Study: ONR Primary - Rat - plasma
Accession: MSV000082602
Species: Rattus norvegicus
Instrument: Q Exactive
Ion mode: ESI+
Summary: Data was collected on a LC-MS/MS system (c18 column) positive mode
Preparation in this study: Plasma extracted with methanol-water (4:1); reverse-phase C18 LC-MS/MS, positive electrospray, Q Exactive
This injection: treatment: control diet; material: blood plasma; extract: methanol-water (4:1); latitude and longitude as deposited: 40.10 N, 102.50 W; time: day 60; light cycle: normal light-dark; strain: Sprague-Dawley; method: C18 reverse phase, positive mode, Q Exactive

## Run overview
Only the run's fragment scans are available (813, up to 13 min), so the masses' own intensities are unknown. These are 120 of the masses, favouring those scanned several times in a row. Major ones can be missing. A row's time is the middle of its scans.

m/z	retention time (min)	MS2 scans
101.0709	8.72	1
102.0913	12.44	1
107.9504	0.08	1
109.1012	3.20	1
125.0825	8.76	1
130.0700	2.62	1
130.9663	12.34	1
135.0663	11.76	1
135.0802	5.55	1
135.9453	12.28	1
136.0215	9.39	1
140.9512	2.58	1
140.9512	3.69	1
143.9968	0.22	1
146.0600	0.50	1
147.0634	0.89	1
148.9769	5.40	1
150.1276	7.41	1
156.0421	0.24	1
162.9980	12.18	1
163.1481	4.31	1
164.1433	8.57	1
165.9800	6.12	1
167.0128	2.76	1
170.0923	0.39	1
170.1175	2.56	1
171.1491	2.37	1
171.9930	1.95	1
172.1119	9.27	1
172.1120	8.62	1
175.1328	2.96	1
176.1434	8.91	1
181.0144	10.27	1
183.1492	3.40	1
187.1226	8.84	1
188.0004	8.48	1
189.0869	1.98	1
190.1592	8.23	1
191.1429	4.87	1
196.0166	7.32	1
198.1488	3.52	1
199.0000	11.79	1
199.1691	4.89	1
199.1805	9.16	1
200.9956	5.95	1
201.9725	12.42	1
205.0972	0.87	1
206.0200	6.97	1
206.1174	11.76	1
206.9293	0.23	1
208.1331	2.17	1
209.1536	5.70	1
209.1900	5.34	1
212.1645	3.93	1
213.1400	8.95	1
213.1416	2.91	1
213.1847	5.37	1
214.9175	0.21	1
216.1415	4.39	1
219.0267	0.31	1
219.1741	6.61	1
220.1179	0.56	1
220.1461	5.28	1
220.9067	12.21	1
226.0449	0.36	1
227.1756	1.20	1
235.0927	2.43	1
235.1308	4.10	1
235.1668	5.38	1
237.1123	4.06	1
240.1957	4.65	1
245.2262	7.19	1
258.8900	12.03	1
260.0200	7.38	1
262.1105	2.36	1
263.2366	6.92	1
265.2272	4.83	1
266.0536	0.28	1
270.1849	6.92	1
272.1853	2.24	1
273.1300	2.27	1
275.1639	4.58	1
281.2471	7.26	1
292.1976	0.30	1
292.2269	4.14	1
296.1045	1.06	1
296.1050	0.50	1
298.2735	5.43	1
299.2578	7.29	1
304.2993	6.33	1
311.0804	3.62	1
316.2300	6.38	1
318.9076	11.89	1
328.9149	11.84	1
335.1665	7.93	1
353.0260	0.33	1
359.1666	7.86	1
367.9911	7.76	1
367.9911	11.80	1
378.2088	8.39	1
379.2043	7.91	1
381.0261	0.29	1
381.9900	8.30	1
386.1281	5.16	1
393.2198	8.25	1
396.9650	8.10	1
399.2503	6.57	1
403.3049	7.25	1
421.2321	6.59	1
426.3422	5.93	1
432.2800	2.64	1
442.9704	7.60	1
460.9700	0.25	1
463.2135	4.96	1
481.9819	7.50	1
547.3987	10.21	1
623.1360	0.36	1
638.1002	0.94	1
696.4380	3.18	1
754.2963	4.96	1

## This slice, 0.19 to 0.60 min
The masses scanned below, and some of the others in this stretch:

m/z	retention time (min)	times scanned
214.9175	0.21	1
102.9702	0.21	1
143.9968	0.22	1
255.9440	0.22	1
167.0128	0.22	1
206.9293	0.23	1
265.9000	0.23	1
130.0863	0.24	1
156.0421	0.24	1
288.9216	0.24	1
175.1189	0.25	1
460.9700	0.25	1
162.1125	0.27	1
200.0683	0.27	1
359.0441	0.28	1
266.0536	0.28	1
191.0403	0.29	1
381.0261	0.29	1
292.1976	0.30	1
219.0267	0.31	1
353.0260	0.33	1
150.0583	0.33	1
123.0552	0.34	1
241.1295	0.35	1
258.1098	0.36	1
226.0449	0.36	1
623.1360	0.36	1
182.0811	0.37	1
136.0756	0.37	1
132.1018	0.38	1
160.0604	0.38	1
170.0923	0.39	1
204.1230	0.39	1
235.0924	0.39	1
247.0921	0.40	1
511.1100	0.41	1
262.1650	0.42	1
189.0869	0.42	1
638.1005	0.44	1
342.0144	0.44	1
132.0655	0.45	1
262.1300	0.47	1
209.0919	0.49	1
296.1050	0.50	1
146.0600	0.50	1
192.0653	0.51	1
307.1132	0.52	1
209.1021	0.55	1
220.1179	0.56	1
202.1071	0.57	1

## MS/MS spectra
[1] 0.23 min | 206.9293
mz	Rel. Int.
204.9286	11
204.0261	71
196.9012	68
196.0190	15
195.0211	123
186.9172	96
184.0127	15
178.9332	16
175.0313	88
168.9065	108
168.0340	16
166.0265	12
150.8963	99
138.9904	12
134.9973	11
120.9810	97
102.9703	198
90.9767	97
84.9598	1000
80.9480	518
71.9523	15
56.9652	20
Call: Reads as inorganic or metal-containing ion. (p = 0.80)

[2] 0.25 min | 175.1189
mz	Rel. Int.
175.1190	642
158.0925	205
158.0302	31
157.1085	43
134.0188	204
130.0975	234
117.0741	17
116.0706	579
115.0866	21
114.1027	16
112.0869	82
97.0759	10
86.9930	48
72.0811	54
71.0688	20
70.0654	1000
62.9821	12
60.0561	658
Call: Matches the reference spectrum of Arginine. Formula C6H14N4O2, ion [M+H]+, structure N=C(N)NCCCC(N)C(=O)O. Compound class: Organic acids and derivatives > Carboxylic acids and derivatives.
Assigned peaks: 70.0654 C4H8N+; 72.0811 C4H10N+; 112.0869 C5H10N3+; 114.1027 C5H12N3+; 115.0866 C5H11N2O+; 116.0706 C5H10NO2+ from *CCCC(N)C(=O)O; 130.0975 C5H12N3O+; 157.1085 C6H13N4O+; 158.0925 C6H12N3O2+; 175.1190 C6H15N4O2+ (precursor)

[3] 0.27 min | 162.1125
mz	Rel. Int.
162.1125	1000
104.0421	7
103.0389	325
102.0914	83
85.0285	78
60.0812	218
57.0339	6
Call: The ion is C7H16NO3+. (p = 1.00).
Assigned peaks: 60.0812 C3H10N+; 85.0285 C4H5O2+; 102.0914 C5H12NO+; 103.0389 C4H7O3+; 162.1125 C7H16NO3+ (precursor)

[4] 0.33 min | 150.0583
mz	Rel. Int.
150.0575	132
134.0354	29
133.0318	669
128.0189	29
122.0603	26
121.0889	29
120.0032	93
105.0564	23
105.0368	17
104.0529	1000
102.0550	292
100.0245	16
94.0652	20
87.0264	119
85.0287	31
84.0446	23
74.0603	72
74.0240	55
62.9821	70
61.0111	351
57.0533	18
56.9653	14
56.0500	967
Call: Level 2: Methionine | C5H11NO2S | [M+H]+ | CSCCC(N)C(=O)O. Class: Carboxylic acids and derivatives.
Assigned peaks: 56.0500 C3H6N+; 61.0111 C2H5S+; 74.0240 C2H4NO2+; 74.0603 C3H8NO+; 84.0446 C4H6NO+; 85.0287 C4H5O2+; 87.0264 C4H7S+; 102.0550 C4H8NO2+; 104.0529 C4H10NS+; 105.0368 C4H9OS+; 133.0318 C5H9O2S+; 150.0575 C5H12NO2S+ (precursor)

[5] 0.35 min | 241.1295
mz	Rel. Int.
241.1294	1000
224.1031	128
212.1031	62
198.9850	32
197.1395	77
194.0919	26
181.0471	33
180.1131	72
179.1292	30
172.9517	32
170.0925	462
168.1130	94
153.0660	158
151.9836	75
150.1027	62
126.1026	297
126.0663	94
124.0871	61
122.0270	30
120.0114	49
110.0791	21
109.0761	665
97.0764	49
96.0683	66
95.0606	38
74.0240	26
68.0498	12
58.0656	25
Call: Level 2: Anserine | C10H16N4O3 | [M+H]+ | Cn1cncc1CC(N=C(O)CCN)C(=O)O. Compound class: Peptidomimetics.
Assigned peaks: 58.0656 C3H8N+; 68.0498 C4H6N+; 95.0606 C5H7N2+ from *Cc1cncn1C; 97.0764 C5H9N2+ from *Cc1cncn1C; 109.0761 C6H9N2+; 124.0871 C6H10N3+; 126.1026 C6H12N3+; 150.1027 C8H12N3+; 153.0660 C7H9N2O2+ from *C(Cc1cncn1C)C(=O)O; 168.1130 C8H14N3O+; 170.0925 C7H12N3O2+; 179.1292 C9H15N4+; 180.1131 C9H14N3O+; 194.0919 C9H12N3O2+; 197.1395 C9H17N4O+; 212.1031 C9H14N3O3+; 224.1031 C10H14N3O3+; 241.1294 C10H17N4O3+ (precursor)

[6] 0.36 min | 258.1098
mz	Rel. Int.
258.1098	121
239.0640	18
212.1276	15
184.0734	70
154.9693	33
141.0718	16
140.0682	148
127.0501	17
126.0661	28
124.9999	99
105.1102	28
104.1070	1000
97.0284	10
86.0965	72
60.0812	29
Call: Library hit: Glycero-3-phosphocholine; C8H21NO6P; [M]+; C[N+](C)(C)CCOP(=O)(O)OCC(O)CO. Belongs to Lipids and lipid-like molecules > Glycerophospholipids.
Assigned peaks: 60.0812 C3H10N+; 86.0965 C5H12N+; 104.1070 C5H14NO+; 124.9999 C2H6O4P+; 184.0734 C5H15NO4P+; 258.1098 C8H21NO6P+ (precursor)

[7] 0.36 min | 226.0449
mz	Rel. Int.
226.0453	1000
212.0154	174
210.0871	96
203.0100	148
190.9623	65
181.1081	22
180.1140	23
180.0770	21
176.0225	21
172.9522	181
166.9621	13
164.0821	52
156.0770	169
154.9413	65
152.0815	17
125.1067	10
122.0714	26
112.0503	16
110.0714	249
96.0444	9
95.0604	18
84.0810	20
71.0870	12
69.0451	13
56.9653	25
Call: Fragments with one fitting formula: 122.0714 C6H8N3+, 112.0503 C4H6N3O+, 95.0604 C5H7N2+, 69.0451 C3H5N2+.

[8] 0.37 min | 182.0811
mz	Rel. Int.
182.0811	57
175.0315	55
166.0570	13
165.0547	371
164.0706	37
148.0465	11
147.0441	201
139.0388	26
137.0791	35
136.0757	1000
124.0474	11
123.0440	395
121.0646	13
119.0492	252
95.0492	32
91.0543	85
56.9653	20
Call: Neutral formula C9H11NO3 ([M+H]+); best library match Tyrosine, SMILES NC(Cc1ccc(O)cc1)C(=O)O. (Carboxylic acids and derivatives).
Assigned peaks: 91.0543 C7H7+; 95.0492 C6H7O+; 119.0492 C8H7O+; 121.0646 C8H9O+; 123.0440 C7H7O2+; 136.0757 C8H10NO+; 147.0441 C9H7O2+; 165.0547 C9H9O3+; 182.0811 C9H12NO3+ (precursor)

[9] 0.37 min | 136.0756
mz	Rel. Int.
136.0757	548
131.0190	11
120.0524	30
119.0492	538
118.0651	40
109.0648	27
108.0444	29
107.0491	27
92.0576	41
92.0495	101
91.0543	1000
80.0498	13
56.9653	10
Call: The ion is C8H10NO+. May be an in-source fragment. (p = 1.00).
Assigned peaks: 91.0543 C7H7+; 92.0495 C6H6N+; 119.0492 C8H7O+; 136.0757 C8H10NO+ (precursor)

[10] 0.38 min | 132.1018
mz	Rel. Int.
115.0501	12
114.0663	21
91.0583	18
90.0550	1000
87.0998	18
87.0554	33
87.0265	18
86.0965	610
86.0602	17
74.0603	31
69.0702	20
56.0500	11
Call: The ion is C6H14NO2+. (p = 1.00). Class: Carboxylic acids and derivatives.
Assigned peaks: 86.0965 C5H12N+; 90.0550 C3H8NO2+

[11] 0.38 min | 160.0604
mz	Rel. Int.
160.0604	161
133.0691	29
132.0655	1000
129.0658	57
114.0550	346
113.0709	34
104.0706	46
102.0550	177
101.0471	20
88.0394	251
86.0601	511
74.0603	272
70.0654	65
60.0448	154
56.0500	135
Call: The ion is C6H10NO4+. (p = 1.00). Class: Carboxylic acids and derivatives. May be an in-source fragment.
Assigned peaks: 56.0500 C3H6N+; 60.0448 C2H6NO+; 70.0654 C4H8N+; 74.0603 C3H8NO+; 86.0601 C4H8NO+; 88.0394 C3H6NO2+; 102.0550 C4H8NO2+; 104.0706 C4H10NO2+; 114.0550 C5H8NO2+; 132.0655 C5H10NO3+; 160.0604 C6H10NO4+ (precursor)

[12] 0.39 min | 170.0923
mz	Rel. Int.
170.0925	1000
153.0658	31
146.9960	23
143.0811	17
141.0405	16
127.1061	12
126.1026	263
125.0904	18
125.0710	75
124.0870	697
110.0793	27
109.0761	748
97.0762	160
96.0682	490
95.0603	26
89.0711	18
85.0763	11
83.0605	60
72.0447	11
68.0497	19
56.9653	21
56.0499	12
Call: [M+H]+, C7H11N3O2, Cn1cncc1CC(N)C(=O)O, 3-methylhistidine [level 2] Could also be 1-Methyl-L-histidine (Cn1cnc(CC(N)C(=O)O)c1). Class: Organic acids and derivatives > Carboxylic acids and derivatives.
Assigned peaks: 56.0499 C3H6N+; 68.0497 C4H6N+; 83.0605 C4H7N2+; 85.0763 C4H9N2+; 95.0603 C5H7N2+; 97.0762 C5H9N2+; 109.0761 C6H9N2+; 124.0870 C6H10N3+; 125.0710 C6H9N2O+; 126.1026 C6H12N3+; 153.0658 C7H9N2O2+; 170.0925 C7H12N3O2+ (precursor)

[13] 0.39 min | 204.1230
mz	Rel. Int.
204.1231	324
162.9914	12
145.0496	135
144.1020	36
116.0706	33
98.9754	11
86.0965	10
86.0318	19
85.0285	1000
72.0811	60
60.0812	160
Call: Acetylcarnitine, C9H18NO4, [M]+, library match (level 2). SMILES CC(=O)OC(CC(=O)O)C[N+](C)(C)C Shorthand CAR 2:0. Belongs to Lipids and lipid-like molecules > Fatty Acyls.
Assigned peaks: 60.0812 C3H10N+ protonated trimethylamine; 85.0285 C4H5O2+ acylcarnitine marker; 144.1020 C7H14NO2+; 145.0496 C6H9O4+ from *CC(CC(=O)O)OC(C)=O; 204.1231 C9H18NO4+ (precursor)

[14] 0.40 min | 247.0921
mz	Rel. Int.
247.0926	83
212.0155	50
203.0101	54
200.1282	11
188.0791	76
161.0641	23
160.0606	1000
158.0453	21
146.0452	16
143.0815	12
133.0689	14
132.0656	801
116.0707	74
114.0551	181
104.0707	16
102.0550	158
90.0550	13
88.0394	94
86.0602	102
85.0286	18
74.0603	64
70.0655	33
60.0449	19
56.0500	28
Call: The ion is C9H15N2O6+. (p = 1.00). Class: Carboxylic acids and derivatives.
Possible structures (probability): 0.17 O=C(O)CN(CO)CCN(CC(=O)O)CC(=O)O as [M+H-H2O]+; 0.06 C=[N+](CCN(CC(=O)O)CC(=O)O)CC(=O)O as [M]+; 0.77 other
Assigned peaks: 74.0603 C3H8NO+; 86.0602 C4H8NO+; 88.0394 C3H6NO2+; 102.0550 C4H8NO2+; 114.0551 C5H8NO2+; 116.0707 C5H10NO2+; 132.0656 C5H10NO3+; 160.0606 C6H10NO4+; 247.0926 C9H15N2O6+ (precursor)

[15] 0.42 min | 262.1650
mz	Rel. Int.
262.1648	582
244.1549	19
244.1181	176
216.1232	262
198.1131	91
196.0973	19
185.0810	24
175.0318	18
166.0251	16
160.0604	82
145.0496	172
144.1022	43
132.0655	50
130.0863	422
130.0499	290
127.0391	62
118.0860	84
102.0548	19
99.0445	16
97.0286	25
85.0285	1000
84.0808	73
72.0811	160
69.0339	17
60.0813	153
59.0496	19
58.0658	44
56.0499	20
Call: [M+H]+ of CAR 5:0;O, C12H23NO5 (rule-based lipid annotation).
Assigned peaks: 58.0658 C3H8N+; 60.0813 C3H10N+; 72.0811 C4H10N+; 84.0808 C5H10N+; 85.0285 C4H5O2+; 118.0860 C5H12NO2+; 127.0391 C6H7O3+; 130.0499 C5H8NO3+; 130.0863 C6H12NO2+; 132.0655 C5H10NO3+; 144.1022 C7H14NO2+; 145.0496 C6H9O4+; 160.0604 C6H10NO4+; 198.1131 C10H16NO3+; 216.1232 C10H18NO4+; 262.1648 C12H24NO5+ (precursor)

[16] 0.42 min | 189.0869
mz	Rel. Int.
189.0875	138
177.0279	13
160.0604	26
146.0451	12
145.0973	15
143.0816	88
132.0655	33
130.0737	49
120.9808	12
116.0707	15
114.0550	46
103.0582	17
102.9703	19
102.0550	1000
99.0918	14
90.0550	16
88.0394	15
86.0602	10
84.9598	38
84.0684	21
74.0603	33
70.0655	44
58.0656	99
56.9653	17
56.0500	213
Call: The ion is C7H13N2O4+. (p = 1.00). Class: Carboxylic acids and derivatives. May be an in-source fragment.
Assigned peaks: 56.0500 C3H6N+; 58.0656 C3H8N+; 70.0655 C4H8N+; 102.0550 C4H8NO2+; 114.0550 C5H8NO2+; 143.0816 C6H11N2O2+; 189.0875 C7H13N2O4+ (precursor)

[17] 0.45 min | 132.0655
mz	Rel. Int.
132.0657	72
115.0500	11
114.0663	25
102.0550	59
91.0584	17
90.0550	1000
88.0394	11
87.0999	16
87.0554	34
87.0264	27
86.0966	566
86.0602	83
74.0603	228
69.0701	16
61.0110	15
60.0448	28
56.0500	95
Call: The ion is C5H10NO3+. (p = 1.00). Class: Carboxylic acids and derivatives. May be an in-source fragment.
Assigned peaks: 56.0500 C3H6N+; 74.0603 C3H8NO+; 86.0602 C4H8NO+; 90.0550 C3H8NO2+; 102.0550 C4H8NO2+; 132.0657 C5H10NO3+ (precursor)

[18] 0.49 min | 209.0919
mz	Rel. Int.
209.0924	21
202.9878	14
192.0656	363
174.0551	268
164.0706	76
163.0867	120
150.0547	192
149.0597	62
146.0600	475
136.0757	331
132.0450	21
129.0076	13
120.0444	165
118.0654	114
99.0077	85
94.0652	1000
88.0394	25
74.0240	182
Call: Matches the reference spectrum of Kynurenine. Formula C10H12N2O3, ion [M+H]+, structure Nc1ccccc1C(=O)CC(N)C(=O)O. Compound class: Organic oxygen compounds / Organooxygen compounds.
Assigned peaks: 74.0240 C2H4NO2+; 88.0394 C3H6NO2+; 94.0652 C6H8N+ from *c1ccccc1N; 99.0077 C4H3O3+; 118.0654 C8H8N+; 120.0444 C7H6NO+ from *C(=O)c1ccccc1N; 132.0450 C8H6NO+; 136.0757 C8H10NO+ from *CC(=O)c1ccccc1N; 146.0600 C9H8NO+; 150.0547 C8H8NO2+; 163.0867 C9H11N2O+; 164.0706 C9H10NO2+; 174.0551 C10H8NO2+; 192.0656 C10H10NO3+; 209.0924 C10H13N2O3+ (precursor)

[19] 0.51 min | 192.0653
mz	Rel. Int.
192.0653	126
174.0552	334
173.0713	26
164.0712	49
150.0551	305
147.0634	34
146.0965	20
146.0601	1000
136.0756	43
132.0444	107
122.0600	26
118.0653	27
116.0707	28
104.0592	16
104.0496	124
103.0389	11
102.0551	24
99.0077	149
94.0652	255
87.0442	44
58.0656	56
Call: Appears at about the same time as scan 18, and the two masses fit one molecule, C10H12N2O3, as [M+H]+ there and [M+H-NH3]+ here. The ion is then C10H10NO3+.
Assigned peaks: 87.0442 C4H7O2+; 94.0652 C6H8N+; 99.0077 C4H3O3+; 104.0496 C7H6N+; 132.0444 C8H6NO+; 136.0756 C8H10NO+; 146.0601 C9H8NO+; 150.0551 C8H8NO2+; 164.0712 C9H10NO2+; 174.0552 C10H8NO2+; 192.0653 C10H10NO3+ (precursor)

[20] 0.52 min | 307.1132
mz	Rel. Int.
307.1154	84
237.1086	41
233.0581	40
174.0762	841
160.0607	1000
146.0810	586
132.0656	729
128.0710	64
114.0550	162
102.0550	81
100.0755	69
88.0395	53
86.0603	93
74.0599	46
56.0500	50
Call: Ion C11H19N2O8+, likely [M+H]+ of C11H18N2O8; structure open. (p = 1.00). Class: Carboxylic acids and derivatives.
Possible structures for C11H18N2O8 [M+H]+ (probability): 0.14 CC(C(=O)O)N(CCN(CC(=O)O)CC(=O)O)CC(=O)O; 0.04 COC(=O)CN(CCN(CC(=O)O)CC(=O)O)CC(=O)O (in silico); 0.03 CC(CN(CC(=O)O)CC(=O)O)N(CC(=O)O)CC(=O)O; 0.79 other
Assigned peaks: 56.0500 C3H6N+; 74.0599 C3H8NO+; 86.0603 C4H8NO+; 88.0395 C3H6NO2+; 100.0755 C5H10NO+; 102.0550 C4H8NO2+; 114.0550 C5H8NO2+; 128.0710 C6H10NO2+; 132.0656 C5H10NO3+; 146.0810 C6H12NO3+; 160.0607 C6H10NO4+; 174.0762 C7H12NO4+; 237.1086 C8H17N2O6+; 307.1154 C11H19N2O8+ (precursor)

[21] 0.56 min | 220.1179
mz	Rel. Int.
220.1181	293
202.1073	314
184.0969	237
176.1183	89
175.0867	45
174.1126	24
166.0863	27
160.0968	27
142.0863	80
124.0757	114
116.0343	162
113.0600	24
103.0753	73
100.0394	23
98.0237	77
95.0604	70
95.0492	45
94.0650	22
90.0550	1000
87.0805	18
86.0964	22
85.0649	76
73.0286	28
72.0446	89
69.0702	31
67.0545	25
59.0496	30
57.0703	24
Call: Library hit: pantothenic acid; C9H17NO5; [M+H]+; CC(C)(CO)C(O)C(=O)NCCC(=O)O. (Organic oxygen compounds / Organooxygen compounds).
Assigned peaks: 57.0703 C4H9+; 59.0496 C3H7O+; 67.0545 C5H7+; 69.0702 C5H9+; 72.0446 C3H6NO+; 73.0286 C3H5O2+; 85.0649 C5H9O+; 86.0964 C5H12N+; 87.0805 C5H11O+; 90.0550 C3H8NO2+; 95.0492 C6H7O+; 98.0237 C4H4NO2+; 100.0394 C4H6NO2+; 103.0753 C5H11O2+ from *C(O)C(C)(C)CO; 113.0600 C6H9O2+; 116.0343 C4H6NO3+ from *C(=O)NCCC(=O)O; 124.0757 C7H10NO+; 142.0863 C7H12NO2+; 160.0968 C7H14NO3+ from *CNC(=O)C(O)C(C)(C)CO; 166.0863 C9H12NO2+; 174.1126 C8H16NO3+; 184.0969 C9H14NO3+; 202.1073 C9H16NO4+; 220.1181 C9H18NO5+ (precursor)

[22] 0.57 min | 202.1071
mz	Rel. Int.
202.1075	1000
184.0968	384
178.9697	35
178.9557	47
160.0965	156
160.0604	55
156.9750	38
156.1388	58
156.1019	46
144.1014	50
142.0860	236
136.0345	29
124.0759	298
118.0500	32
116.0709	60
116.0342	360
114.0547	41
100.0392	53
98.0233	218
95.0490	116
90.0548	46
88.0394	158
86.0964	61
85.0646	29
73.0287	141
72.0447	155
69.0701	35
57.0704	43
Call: Elutes with scan 21, and the two masses fit one molecule, C9H17NO5, as [M+H]+ there and [M+H-H2O]+ here. So this ion is probably C9H16NO4+.
Assigned peaks: 57.0704 C4H9+; 69.0701 C5H9+; 72.0447 C3H6NO+; 73.0287 C3H5O2+; 85.0646 C5H9O+; 86.0964 C5H12N+; 88.0394 C3H6NO2+; 90.0548 C3H8NO2+; 95.0490 C6H7O+; 98.0233 C4H4NO2+; 100.0392 C4H6NO2+; 114.0547 C5H8NO2+; 116.0342 C4H6NO3+; 116.0709 C5H10NO2+; 118.0500 C4H8NO3+; 124.0759 C7H10NO+; 142.0860 C7H12NO2+; 144.1014 C7H14NO2+; 156.1019 C8H14NO2+; 160.0604 C6H10NO4+; 160.0965 C7H14NO3+; 184.0968 C9H14NO3+; 202.1075 C9H16NO4+ (precursor)

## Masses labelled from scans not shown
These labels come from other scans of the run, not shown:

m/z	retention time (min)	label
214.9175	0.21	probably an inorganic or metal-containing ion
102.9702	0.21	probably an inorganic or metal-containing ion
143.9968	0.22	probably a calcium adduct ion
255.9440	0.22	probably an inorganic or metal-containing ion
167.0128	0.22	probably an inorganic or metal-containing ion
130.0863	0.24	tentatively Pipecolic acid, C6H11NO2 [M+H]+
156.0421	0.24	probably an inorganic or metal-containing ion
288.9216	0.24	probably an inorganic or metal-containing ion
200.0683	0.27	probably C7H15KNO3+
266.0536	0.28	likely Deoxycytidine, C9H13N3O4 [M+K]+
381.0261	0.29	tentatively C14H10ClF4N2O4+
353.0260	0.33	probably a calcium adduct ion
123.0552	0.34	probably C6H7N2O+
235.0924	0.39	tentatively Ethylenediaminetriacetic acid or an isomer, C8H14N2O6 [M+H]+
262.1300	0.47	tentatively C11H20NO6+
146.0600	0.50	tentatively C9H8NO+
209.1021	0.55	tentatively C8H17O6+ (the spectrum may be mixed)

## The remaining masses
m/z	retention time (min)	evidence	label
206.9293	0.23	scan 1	probably an inorganic or metal-containing ion
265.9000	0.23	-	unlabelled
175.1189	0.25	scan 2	putatively Arginine, C6H14N4O2 [M+H]+
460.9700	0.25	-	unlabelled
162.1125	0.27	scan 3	C7H16NO3+
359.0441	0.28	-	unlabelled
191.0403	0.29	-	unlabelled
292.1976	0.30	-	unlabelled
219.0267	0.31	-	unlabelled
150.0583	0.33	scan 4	putatively Methionine, C5H11NO2S [M+H]+
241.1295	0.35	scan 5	putatively Anserine, C10H16N4O3 [M+H]+
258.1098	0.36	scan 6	putatively Glycero-3-phosphocholine, C8H21NO6P [M]+
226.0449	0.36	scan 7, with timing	probably [M+2Na-H]+ of the molecule that gives 182.0811 (putatively Tyrosine)
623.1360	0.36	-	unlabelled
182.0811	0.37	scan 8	putatively Tyrosine, C9H11NO3 [M+H]+
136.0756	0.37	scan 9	C8H10NO+
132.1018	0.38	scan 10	C6H14NO2+
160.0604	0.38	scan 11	C6H10NO4+
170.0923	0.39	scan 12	putatively 3-methylhistidine or an isomer, C7H11N3O2 [M+H]+
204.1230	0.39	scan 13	putatively Acetylcarnitine, C9H18NO4 [M]+
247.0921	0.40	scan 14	C9H15N2O6+
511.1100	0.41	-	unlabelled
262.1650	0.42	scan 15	CAR 5:0;O, C12H23NO5 [M+H]+
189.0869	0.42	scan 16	C7H13N2O4+
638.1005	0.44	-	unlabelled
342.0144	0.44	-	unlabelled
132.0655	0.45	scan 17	C5H10NO3+
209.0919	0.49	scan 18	putatively Kynurenine, C10H12N2O3 [M+H]+
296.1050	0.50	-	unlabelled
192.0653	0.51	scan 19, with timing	probably [M+H-NH3]+ of the molecule that gives 209.0919 (putatively Kynurenine)
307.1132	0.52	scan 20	probably C11H18N2O8 [M+H]+
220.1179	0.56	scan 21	putatively pantothenic acid, C9H17NO5 [M+H]+
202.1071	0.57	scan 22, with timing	probably [M+H-H2O]+ of the molecule that gives 220.1179 (putatively pantothenic acid)

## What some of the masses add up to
- At 0.37 min, 2 masses probably come from one molecule, putatively Tyrosine (C9H11NO3): 182.0811 [M+H]+ and 226.0449 [M+2Na-H]+.
- At 0.49 min, 2 masses probably come from one molecule, putatively Kynurenine (C10H12N2O3): 209.0919 [M+H]+ and 192.0653 [M+H-NH3]+.
- At 0.56 min, 2 masses probably come from one molecule, putatively pantothenic acid (C9H17NO5): 220.1179 [M+H]+ and 202.1071 [M+H-H2O]+.